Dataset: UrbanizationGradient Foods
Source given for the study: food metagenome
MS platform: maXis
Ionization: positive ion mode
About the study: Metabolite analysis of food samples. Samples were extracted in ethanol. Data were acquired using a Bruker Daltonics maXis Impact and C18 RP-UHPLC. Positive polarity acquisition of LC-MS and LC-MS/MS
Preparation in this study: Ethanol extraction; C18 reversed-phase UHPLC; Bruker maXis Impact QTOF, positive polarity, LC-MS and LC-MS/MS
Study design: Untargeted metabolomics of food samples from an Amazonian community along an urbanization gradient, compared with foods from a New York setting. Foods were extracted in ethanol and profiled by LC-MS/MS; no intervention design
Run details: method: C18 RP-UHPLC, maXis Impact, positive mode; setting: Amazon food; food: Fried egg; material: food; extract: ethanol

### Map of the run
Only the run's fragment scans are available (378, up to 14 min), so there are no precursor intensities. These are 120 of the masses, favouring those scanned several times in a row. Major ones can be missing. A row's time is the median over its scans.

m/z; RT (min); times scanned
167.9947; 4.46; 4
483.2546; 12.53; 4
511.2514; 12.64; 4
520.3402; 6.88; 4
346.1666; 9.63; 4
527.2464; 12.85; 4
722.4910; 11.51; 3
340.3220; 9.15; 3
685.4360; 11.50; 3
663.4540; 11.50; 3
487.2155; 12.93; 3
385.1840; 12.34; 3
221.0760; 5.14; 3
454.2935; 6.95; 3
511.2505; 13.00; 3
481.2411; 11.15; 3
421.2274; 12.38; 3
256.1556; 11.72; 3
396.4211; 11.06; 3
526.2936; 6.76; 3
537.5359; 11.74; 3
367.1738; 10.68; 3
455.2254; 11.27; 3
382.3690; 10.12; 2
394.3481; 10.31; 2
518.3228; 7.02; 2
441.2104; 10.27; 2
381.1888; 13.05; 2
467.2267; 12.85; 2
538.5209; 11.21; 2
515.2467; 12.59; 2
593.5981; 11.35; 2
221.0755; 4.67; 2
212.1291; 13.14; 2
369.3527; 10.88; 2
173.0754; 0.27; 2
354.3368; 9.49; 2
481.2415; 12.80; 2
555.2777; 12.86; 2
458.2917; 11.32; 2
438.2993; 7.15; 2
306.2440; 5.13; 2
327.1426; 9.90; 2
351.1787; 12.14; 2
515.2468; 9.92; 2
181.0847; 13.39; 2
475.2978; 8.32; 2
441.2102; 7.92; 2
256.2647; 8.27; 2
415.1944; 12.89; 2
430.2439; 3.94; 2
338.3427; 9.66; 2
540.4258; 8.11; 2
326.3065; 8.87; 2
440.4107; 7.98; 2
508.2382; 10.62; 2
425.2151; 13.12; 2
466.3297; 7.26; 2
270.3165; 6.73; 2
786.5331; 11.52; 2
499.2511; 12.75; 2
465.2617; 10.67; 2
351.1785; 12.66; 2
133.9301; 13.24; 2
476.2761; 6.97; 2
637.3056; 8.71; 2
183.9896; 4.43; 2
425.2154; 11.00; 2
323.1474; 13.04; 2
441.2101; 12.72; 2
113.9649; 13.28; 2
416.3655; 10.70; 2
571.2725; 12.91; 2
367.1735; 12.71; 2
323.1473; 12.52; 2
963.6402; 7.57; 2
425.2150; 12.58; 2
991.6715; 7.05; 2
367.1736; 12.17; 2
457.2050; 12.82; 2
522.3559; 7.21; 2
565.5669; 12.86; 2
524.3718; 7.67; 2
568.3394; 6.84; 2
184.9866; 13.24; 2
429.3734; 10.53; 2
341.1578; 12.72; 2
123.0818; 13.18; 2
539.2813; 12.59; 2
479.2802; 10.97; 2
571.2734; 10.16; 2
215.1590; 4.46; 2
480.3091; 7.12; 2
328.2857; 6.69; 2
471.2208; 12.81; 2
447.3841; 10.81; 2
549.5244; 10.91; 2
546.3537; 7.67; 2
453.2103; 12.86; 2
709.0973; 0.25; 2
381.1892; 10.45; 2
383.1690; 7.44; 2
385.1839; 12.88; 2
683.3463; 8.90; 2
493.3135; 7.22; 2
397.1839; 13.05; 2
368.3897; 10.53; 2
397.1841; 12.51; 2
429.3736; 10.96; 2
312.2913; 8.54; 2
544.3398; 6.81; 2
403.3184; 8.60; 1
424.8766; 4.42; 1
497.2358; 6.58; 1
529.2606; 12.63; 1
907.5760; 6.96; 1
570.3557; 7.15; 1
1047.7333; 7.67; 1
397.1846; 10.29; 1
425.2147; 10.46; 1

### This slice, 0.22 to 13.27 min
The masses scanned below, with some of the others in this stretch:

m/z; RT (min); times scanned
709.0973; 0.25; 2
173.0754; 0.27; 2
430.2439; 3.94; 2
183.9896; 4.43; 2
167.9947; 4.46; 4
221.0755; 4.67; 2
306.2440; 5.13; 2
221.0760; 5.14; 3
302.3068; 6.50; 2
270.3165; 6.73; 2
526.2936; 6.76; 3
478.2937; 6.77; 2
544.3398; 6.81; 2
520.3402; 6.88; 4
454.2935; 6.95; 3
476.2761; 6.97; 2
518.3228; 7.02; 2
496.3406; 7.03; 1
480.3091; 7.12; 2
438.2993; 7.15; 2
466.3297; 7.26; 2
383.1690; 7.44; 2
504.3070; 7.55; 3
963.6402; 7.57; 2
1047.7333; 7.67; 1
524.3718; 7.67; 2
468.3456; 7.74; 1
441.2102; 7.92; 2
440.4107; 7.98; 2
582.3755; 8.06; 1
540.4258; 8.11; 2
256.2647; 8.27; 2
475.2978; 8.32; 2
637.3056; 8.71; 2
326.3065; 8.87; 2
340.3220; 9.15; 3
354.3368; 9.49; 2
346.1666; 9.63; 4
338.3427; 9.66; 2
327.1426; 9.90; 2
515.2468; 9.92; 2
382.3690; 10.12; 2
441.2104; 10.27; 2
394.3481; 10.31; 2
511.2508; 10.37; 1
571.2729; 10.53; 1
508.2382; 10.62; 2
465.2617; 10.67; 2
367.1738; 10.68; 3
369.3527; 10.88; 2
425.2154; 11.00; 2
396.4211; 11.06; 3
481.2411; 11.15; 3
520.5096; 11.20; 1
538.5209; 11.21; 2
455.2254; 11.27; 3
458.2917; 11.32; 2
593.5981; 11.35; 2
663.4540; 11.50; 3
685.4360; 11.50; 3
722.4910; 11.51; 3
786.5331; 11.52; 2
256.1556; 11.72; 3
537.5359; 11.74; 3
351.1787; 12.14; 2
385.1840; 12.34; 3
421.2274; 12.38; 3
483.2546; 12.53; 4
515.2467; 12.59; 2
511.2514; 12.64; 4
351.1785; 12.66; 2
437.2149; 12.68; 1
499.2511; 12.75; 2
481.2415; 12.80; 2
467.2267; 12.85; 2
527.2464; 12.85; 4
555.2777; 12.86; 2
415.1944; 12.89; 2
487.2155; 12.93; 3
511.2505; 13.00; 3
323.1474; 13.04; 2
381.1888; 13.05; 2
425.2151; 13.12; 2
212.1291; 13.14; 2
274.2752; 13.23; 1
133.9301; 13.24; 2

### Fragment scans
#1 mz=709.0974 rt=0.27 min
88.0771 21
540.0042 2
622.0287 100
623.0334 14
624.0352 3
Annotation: Ion C21H22FN8O19+; neutral C21H21FN8O19, RDBE 15; structure open.
Peaks:
  88.0771 = C4H10NO+
  622.0287 = C21H11FN6O16+•

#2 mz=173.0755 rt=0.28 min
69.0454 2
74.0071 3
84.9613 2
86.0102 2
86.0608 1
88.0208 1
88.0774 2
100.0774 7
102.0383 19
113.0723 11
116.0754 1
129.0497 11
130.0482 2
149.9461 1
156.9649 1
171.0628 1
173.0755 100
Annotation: Ion C7H13N2OS+, likely [M+H]+ of C7H12N2OS; structure open. Estimated probability 0.81.
Structure candidates for C7H12N2OS [M+H]+, most likely first:
  4-(4,5-dihydro-1,3-thiazol-2-yl)morpholine, C1CSC(N2CCOCC2)=N1: 0.38
  something else: 0.62
Peaks:
  69.0454 = C3H5N2+
  74.0071 = C2H4NS+ (loss of C5H9NO)
  86.0608 = C4H8NO+ (loss of C3H5NS)
  88.0774 = C4H10NO+ (loss of C3H3NS)
  100.0774 = C5H10NO+ (loss of C2H3NS)
  102.0383 = C4H8NS+ (loss of C3H5NO)
  113.0723 = C5H9N2O+ (loss of C2H4S)
  129.0497 = C5H9N2S+ (loss of C2H4O)
  173.0755 = C7H13N2OS+ (precursor)

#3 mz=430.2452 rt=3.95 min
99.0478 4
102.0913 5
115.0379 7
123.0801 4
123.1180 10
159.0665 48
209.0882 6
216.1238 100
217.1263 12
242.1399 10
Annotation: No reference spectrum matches. Formula: undetermined. Fragments with one fitting formula: 123.1180 C9H15+.

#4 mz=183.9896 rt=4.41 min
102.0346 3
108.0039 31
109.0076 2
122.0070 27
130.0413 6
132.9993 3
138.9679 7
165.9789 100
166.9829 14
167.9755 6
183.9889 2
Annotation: [M+H]+ of C7H5NOS2; best candidate, uncertain: 2-hydroxysulfanyl-1,3-benzothiazole, OSc1nc2ccccc2s1. Estimated probability 0.60.
Structure candidates for C7H5NOS2 [M+H]+, most likely first:
  2-hydroxysulfanyl-1,3-benzothiazole, OSc1nc2ccccc2s1: 0.60
  something else: 0.40
Peaks:
  108.0039 = C6H4S+•
  122.0070 = C6H4NS+ (loss of CH2OS)
  165.9789 = C7H4NS2+ (loss of H2O)
  183.9889 = C7H6NOS2+ (precursor)

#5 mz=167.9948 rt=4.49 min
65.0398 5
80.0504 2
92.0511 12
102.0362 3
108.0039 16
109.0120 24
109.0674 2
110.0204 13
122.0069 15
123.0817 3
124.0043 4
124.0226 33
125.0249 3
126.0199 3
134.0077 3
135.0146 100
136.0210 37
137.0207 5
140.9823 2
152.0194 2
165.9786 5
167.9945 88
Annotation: [M+H]+ of C7H5NS2, probably 2-Mercaptobenzothiazole, Sc1nc2ccccc2s1. Estimated probability 0.74. Class: Benzothiazoles.
Structure candidates for C7H5NS2 [M+H]+, most likely first:
  2-Mercaptobenzothiazole, Sc1nc2ccccc2s1: 0.74
  something else: 0.26
Peaks:
  65.0398 = C5H5+
  92.0511 = C6H6N+ (loss of CS2)
  108.0039 = C6H4S+•
  109.0120 = C6H5S+ (loss of CHNS)
  110.0204 = C6H6S+•
  122.0069 = C6H4NS+ (loss of CH2S)
  124.0226 = C6H6NS+ (loss of CS)
  135.0146 = C7H5NS+•
  167.9945 = C7H6NS2+ (precursor)

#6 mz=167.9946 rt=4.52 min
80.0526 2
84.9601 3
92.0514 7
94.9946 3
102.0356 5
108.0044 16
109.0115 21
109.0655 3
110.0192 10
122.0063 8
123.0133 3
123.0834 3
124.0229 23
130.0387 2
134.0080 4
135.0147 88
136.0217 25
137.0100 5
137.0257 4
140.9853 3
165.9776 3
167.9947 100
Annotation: Ion formula probably C7H6NS2+. This spectrum alone may not be enough to confirm it. Estimated probability 0.56.
Structure candidates for C7H5NS2 [M+H]+, most likely first:
  2-Mercaptobenzothiazole, Sc1nc2ccccc2s1: 0.50
  something else: 0.50
Peaks:
  102.0356 = C7H4N+ (loss of H2S2)
  108.0044 = C6H4S+•
  109.0115 = C6H5S+ (loss of CHNS)
  110.0192 = C6H6S+•
  122.0063 = C6H4NS+ (loss of CH2S)
  124.0229 = C6H6NS+ (loss of CS)
  134.0080 = C7H4NS+ (loss of H2S)
  135.0147 = C7H5NS+•
  167.9947 = C7H6NS2+ (precursor)

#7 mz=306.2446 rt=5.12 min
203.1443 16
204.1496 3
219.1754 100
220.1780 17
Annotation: The ion is C19H32NO2+.

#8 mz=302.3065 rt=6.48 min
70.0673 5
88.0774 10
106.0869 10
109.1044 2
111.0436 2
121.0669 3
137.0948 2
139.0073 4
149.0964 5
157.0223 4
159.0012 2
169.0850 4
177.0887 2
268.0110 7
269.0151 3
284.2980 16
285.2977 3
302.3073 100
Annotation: Ion C18H40NO2+, likely [M+H]+ of C18H39NO2; structure open.

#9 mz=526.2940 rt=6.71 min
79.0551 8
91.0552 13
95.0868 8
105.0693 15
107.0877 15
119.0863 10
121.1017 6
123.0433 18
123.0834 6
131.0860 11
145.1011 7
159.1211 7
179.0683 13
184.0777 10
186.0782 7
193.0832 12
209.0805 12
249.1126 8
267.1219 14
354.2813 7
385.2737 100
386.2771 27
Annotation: The ion is C27H45NO7P+.

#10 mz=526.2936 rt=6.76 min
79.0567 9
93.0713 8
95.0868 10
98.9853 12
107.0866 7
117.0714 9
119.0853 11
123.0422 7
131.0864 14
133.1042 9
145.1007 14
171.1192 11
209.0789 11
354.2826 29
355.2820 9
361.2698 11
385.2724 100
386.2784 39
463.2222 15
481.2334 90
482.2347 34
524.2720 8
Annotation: Ion formula probably C27H45NO7P+.

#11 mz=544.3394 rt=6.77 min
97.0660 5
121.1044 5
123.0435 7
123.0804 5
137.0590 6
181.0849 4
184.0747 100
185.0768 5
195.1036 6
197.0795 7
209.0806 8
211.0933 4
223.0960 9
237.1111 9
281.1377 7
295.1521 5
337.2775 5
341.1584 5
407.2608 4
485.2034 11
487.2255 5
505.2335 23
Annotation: Tentatively the lipid LPC 20:4 (C28H50NO7P, [M+H]+). Estimated probability 0.60.
Peaks:
  97.0660 = C6H9O+
  184.0747 = C5H15NO4P+
  337.2775 = C21H37O3+

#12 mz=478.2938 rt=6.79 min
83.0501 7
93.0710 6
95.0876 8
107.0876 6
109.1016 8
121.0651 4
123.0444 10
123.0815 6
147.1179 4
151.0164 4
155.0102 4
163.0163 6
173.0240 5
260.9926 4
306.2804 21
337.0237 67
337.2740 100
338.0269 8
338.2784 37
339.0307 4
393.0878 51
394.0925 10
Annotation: The ion is C23H45NO7P+.

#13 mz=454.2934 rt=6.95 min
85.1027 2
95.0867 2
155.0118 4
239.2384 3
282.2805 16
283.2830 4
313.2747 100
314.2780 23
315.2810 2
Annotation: Lipid: LPE 16:0 (C21H44NO7P, [M+H]+).
Peaks:
  155.0118 = C3H8O5P+

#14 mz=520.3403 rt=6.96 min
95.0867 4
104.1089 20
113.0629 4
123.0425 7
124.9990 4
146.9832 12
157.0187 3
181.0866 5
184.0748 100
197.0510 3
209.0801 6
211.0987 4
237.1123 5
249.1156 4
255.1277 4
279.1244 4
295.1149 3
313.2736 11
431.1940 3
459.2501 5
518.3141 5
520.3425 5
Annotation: Ion formula probably C26H51NO7P+. This spectrum alone may not be enough to confirm it. Estimated probability 0.63.
Peaks:
  104.1089 = C5H14NO+
  184.0748 = C5H15NO4P+
  520.3425 = C26H51NO7P+ (precursor)

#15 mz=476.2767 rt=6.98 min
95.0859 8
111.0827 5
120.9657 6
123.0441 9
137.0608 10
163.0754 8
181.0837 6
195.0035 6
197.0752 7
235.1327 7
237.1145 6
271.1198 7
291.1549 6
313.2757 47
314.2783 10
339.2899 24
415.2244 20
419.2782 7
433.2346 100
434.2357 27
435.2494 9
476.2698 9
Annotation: Comes out with scan 13, and together they fit one molecule, C21H44NO7P, as [M+H]+ there and [M+Na]+ here. The ion is then C21H44NNaO7P+.

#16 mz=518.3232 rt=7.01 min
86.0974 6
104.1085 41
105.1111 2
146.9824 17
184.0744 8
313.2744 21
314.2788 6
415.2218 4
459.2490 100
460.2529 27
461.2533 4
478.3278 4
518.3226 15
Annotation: The ion is C24H50NNaO7P+. A better scan would help confirm this.

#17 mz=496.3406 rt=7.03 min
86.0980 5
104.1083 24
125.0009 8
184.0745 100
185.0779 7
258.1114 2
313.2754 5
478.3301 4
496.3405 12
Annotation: [M+H]+ of LPC 16:0, C24H50NO7P (rule-based lipid annotation).
Peaks:
  86.0980 = C5H12N+
  104.1083 = C5H14NO+
  125.0009 = C2H6O4P+
  184.0745 = C5H15NO4P+
  313.2754 = C19H37O3+
  496.3405 = C24H51NO7P+ (precursor)

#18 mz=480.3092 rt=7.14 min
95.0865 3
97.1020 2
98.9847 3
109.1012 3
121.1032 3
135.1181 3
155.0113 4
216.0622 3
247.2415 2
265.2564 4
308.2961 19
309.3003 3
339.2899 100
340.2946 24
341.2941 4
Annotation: The ion is C23H47NO7P+. A better scan would help confirm this.

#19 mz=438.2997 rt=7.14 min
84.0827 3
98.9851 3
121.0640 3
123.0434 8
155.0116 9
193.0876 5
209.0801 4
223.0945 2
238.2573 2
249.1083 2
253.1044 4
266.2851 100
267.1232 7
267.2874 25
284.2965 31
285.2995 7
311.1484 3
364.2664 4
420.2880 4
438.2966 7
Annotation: The ion is C21H45NO6P+. A better scan would help confirm this.

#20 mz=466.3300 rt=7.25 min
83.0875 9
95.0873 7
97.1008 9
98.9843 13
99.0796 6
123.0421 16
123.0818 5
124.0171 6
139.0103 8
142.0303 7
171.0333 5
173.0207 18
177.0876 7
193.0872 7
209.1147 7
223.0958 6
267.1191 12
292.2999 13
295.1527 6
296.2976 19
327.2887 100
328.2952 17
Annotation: The ion is C23H49NO6P+. A better scan would help confirm this.

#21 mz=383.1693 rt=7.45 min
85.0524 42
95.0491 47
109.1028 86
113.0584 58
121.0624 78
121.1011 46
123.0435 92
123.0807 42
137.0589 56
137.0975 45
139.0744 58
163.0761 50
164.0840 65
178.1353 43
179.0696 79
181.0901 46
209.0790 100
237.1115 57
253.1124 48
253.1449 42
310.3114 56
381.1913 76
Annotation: Ion formula probably C19H27O8+. This spectrum alone may not be enough to confirm it.

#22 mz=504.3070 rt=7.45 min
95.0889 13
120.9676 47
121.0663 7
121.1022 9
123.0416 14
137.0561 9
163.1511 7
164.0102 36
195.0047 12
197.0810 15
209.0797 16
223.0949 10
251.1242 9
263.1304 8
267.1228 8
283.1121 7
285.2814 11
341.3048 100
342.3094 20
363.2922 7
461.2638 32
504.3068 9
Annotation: The ion is C23H48NNaO7P+.

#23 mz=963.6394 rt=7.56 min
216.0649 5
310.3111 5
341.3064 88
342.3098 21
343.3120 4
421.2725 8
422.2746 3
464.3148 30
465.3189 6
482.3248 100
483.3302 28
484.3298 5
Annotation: The ion is C46H97N2O14P2+.

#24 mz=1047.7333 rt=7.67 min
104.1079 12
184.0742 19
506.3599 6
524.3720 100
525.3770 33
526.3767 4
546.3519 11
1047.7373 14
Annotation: The ion is C52H109N2O14P2+. Some main peaks are unassigned, so the spectrum may be mixed.

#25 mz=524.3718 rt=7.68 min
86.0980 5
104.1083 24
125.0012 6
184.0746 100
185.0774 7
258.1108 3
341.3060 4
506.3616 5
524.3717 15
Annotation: Level 3: LPC 18:0 | C26H54NO7P | [M+H]+.
Peaks:
  86.0980 = C5H12N+
  104.1083 = C5H14NO+
  125.0012 = C2H6O4P+
  184.0746 = C5H15NO4P+
  524.3717 = C26H55NO7P+ (precursor)

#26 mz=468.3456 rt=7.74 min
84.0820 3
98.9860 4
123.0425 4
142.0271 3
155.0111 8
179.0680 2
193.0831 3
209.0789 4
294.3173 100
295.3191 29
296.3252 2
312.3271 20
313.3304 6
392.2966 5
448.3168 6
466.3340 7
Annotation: Ion formula probably C23H51NO6P+. This spectrum alone may not be enough to confirm it. Estimated probability 0.56.
Peaks:
  98.9860 = H4O4P+
  155.0111 = C3H8O5P+
  294.3173 = C20H40N+
  392.2966 = C20H43NO4P+ (loss of C3H8O2)

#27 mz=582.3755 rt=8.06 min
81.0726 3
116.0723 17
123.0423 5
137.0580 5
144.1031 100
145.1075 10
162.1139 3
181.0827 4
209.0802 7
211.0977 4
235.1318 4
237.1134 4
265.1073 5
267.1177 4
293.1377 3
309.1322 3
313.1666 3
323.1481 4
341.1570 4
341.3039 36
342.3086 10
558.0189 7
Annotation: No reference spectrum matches. Formula: undetermined. Fragments with one fitting formula: 144.1031 C7H14NO2+, 116.0723 C5H10NO2+.

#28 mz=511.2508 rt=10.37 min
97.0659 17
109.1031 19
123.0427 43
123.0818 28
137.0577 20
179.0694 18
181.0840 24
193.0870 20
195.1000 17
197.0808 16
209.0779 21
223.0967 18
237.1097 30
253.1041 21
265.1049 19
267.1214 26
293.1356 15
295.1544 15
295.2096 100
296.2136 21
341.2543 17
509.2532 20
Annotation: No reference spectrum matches. Formula: undetermined. Fragments with one fitting formula: 97.0659 C6H9O+.

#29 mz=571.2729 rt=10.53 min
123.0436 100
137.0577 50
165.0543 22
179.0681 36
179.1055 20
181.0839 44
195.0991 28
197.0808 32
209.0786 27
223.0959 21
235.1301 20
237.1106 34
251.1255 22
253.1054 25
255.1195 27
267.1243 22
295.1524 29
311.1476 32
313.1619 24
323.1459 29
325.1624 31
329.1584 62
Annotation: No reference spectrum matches. Formula: undetermined.

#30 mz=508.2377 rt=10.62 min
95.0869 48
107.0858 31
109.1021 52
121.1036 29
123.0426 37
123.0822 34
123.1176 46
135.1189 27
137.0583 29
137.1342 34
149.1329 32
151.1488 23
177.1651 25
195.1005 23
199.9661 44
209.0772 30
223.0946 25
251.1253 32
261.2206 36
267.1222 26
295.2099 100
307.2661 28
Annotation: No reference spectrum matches. Formula: undetermined. Fragments with one fitting formula: 137.1342 C10H17+, 123.1176 C9H15+, 109.1021 C8H13+, 95.0869 C7H11+.

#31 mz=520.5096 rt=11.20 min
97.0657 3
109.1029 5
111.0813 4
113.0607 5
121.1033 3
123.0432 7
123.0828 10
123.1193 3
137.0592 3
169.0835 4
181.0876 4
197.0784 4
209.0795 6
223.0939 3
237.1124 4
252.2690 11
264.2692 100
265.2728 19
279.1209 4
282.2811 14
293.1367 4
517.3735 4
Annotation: The ion is C34H66NO2+. Another ion of the same compound would help confirm this.

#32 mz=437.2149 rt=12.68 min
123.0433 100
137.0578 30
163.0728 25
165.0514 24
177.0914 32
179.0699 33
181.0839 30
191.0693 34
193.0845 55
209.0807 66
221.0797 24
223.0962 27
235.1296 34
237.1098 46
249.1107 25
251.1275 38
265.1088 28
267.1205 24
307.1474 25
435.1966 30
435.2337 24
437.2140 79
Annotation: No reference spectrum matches. Formula: undetermined.

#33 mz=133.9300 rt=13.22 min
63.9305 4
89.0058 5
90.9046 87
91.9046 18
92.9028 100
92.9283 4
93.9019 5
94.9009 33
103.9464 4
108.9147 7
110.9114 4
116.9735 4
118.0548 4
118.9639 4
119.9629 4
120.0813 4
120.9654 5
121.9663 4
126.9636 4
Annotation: Reads as inorganic or metal-containing ion. Estimated probability 0.80.

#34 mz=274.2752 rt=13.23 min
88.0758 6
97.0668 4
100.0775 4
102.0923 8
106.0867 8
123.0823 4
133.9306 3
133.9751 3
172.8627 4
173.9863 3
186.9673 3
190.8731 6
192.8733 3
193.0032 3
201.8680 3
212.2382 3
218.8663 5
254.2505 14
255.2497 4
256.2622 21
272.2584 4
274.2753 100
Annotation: The ion is C16H36NO2+. A better scan would help confirm this.

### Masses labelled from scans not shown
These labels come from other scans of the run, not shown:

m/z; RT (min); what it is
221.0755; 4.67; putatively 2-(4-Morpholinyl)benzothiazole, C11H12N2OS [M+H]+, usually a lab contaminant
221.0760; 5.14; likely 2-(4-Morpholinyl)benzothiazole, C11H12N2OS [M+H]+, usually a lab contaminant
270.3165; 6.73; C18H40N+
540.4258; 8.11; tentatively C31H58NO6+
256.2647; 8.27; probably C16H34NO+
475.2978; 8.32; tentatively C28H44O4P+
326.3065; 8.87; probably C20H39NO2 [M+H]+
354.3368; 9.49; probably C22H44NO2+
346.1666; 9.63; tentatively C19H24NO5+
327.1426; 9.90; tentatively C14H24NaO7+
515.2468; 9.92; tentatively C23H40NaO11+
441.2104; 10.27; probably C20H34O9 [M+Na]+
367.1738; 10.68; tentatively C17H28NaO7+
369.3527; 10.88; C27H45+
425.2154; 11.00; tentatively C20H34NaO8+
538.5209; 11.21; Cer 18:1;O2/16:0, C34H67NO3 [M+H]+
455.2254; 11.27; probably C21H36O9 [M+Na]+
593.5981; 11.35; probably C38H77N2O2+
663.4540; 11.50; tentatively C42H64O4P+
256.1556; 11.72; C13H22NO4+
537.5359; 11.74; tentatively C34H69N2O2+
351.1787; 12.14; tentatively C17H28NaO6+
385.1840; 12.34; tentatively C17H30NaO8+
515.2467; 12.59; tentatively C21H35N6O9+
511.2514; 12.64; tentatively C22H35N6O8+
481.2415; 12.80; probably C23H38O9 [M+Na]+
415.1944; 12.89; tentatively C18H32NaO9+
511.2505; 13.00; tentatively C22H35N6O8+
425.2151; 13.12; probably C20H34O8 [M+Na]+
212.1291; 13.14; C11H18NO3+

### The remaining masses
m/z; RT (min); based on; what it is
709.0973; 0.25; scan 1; C21H22FN8O19+
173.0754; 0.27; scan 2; probably C7H12N2OS [M+H]+
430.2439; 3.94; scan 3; no label
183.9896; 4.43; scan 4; tentatively 2-hydroxysulfanyl-1,3-benzothiazole, C7H5NOS2 [M+H]+, usually a lab contaminant
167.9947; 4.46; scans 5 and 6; likely 2-Mercaptobenzothiazole, C7H5NS2 [M+H]+, usually a lab contaminant
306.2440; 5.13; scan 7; probably C19H32NO2+
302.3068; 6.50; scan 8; probably C18H39NO2 [M+H]+
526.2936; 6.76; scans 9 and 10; probably C27H45NO7P+
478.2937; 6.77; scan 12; probably C23H45NO7P+
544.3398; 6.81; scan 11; tentatively LPC 20:4, C28H50NO7P [M+H]+
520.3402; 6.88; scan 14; tentatively C26H51NO7P+
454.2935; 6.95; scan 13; LPE 16:0, C21H44NO7P [M+H]+
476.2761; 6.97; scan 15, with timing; probably [M+Na]+ of the molecule that gives 454.2935 (LPE 16:0)
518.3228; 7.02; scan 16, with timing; probably [M+Na]+ of the molecule that gives 496.3406 (LPC 16:0)
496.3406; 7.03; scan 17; LPC 16:0, C24H50NO7P [M+H]+
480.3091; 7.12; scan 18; probably C23H47NO7P+
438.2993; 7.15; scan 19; probably C21H45NO6P+
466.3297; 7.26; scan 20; probably C23H49NO6P+
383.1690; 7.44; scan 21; tentatively C19H27O8+
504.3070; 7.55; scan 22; probably C23H48NNaO7P+
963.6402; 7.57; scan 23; probably C46H97N2O14P2+
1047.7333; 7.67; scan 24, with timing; probably [2M+H]+ of the molecule that gives 524.3718 (LPC 18:0)
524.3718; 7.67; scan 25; LPC 18:0, C26H54NO7P [M+H]+
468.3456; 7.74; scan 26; tentatively C23H51NO6P+
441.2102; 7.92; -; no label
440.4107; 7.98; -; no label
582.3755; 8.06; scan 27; no label
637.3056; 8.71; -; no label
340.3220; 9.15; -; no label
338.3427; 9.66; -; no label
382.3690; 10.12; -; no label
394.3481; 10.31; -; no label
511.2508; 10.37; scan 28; no label
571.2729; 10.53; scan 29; no label
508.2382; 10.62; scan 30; no label
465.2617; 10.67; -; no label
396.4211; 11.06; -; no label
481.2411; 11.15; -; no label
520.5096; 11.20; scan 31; probably C34H66NO2+
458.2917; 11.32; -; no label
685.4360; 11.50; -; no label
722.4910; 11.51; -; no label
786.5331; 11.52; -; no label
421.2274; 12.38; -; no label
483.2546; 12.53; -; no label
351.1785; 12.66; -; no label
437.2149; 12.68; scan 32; no label
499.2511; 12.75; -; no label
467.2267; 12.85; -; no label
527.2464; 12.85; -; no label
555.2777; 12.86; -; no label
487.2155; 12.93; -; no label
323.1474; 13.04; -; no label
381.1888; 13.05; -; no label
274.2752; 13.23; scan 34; probably C16H36NO2+
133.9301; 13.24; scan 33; probably an inorganic or metal-containing ion

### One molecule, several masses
- At 6.95 min, 2 masses probably come from one molecule, LPE 16:0 (C21H44NO7P): 454.2935 [M+H]+ and 476.2761 [M+Na]+.
- At 7.03 min, 2 masses probably come from one molecule, LPC 16:0 (C24H50NO7P): 496.3406 [M+H]+ and 518.3228 [M+Na]+.
- At 7.67 min, 2 masses probably come from one molecule, LPC 18:0 (C26H54NO7P): 524.3718 [M+H]+ and 1047.7333 [2M+H]+.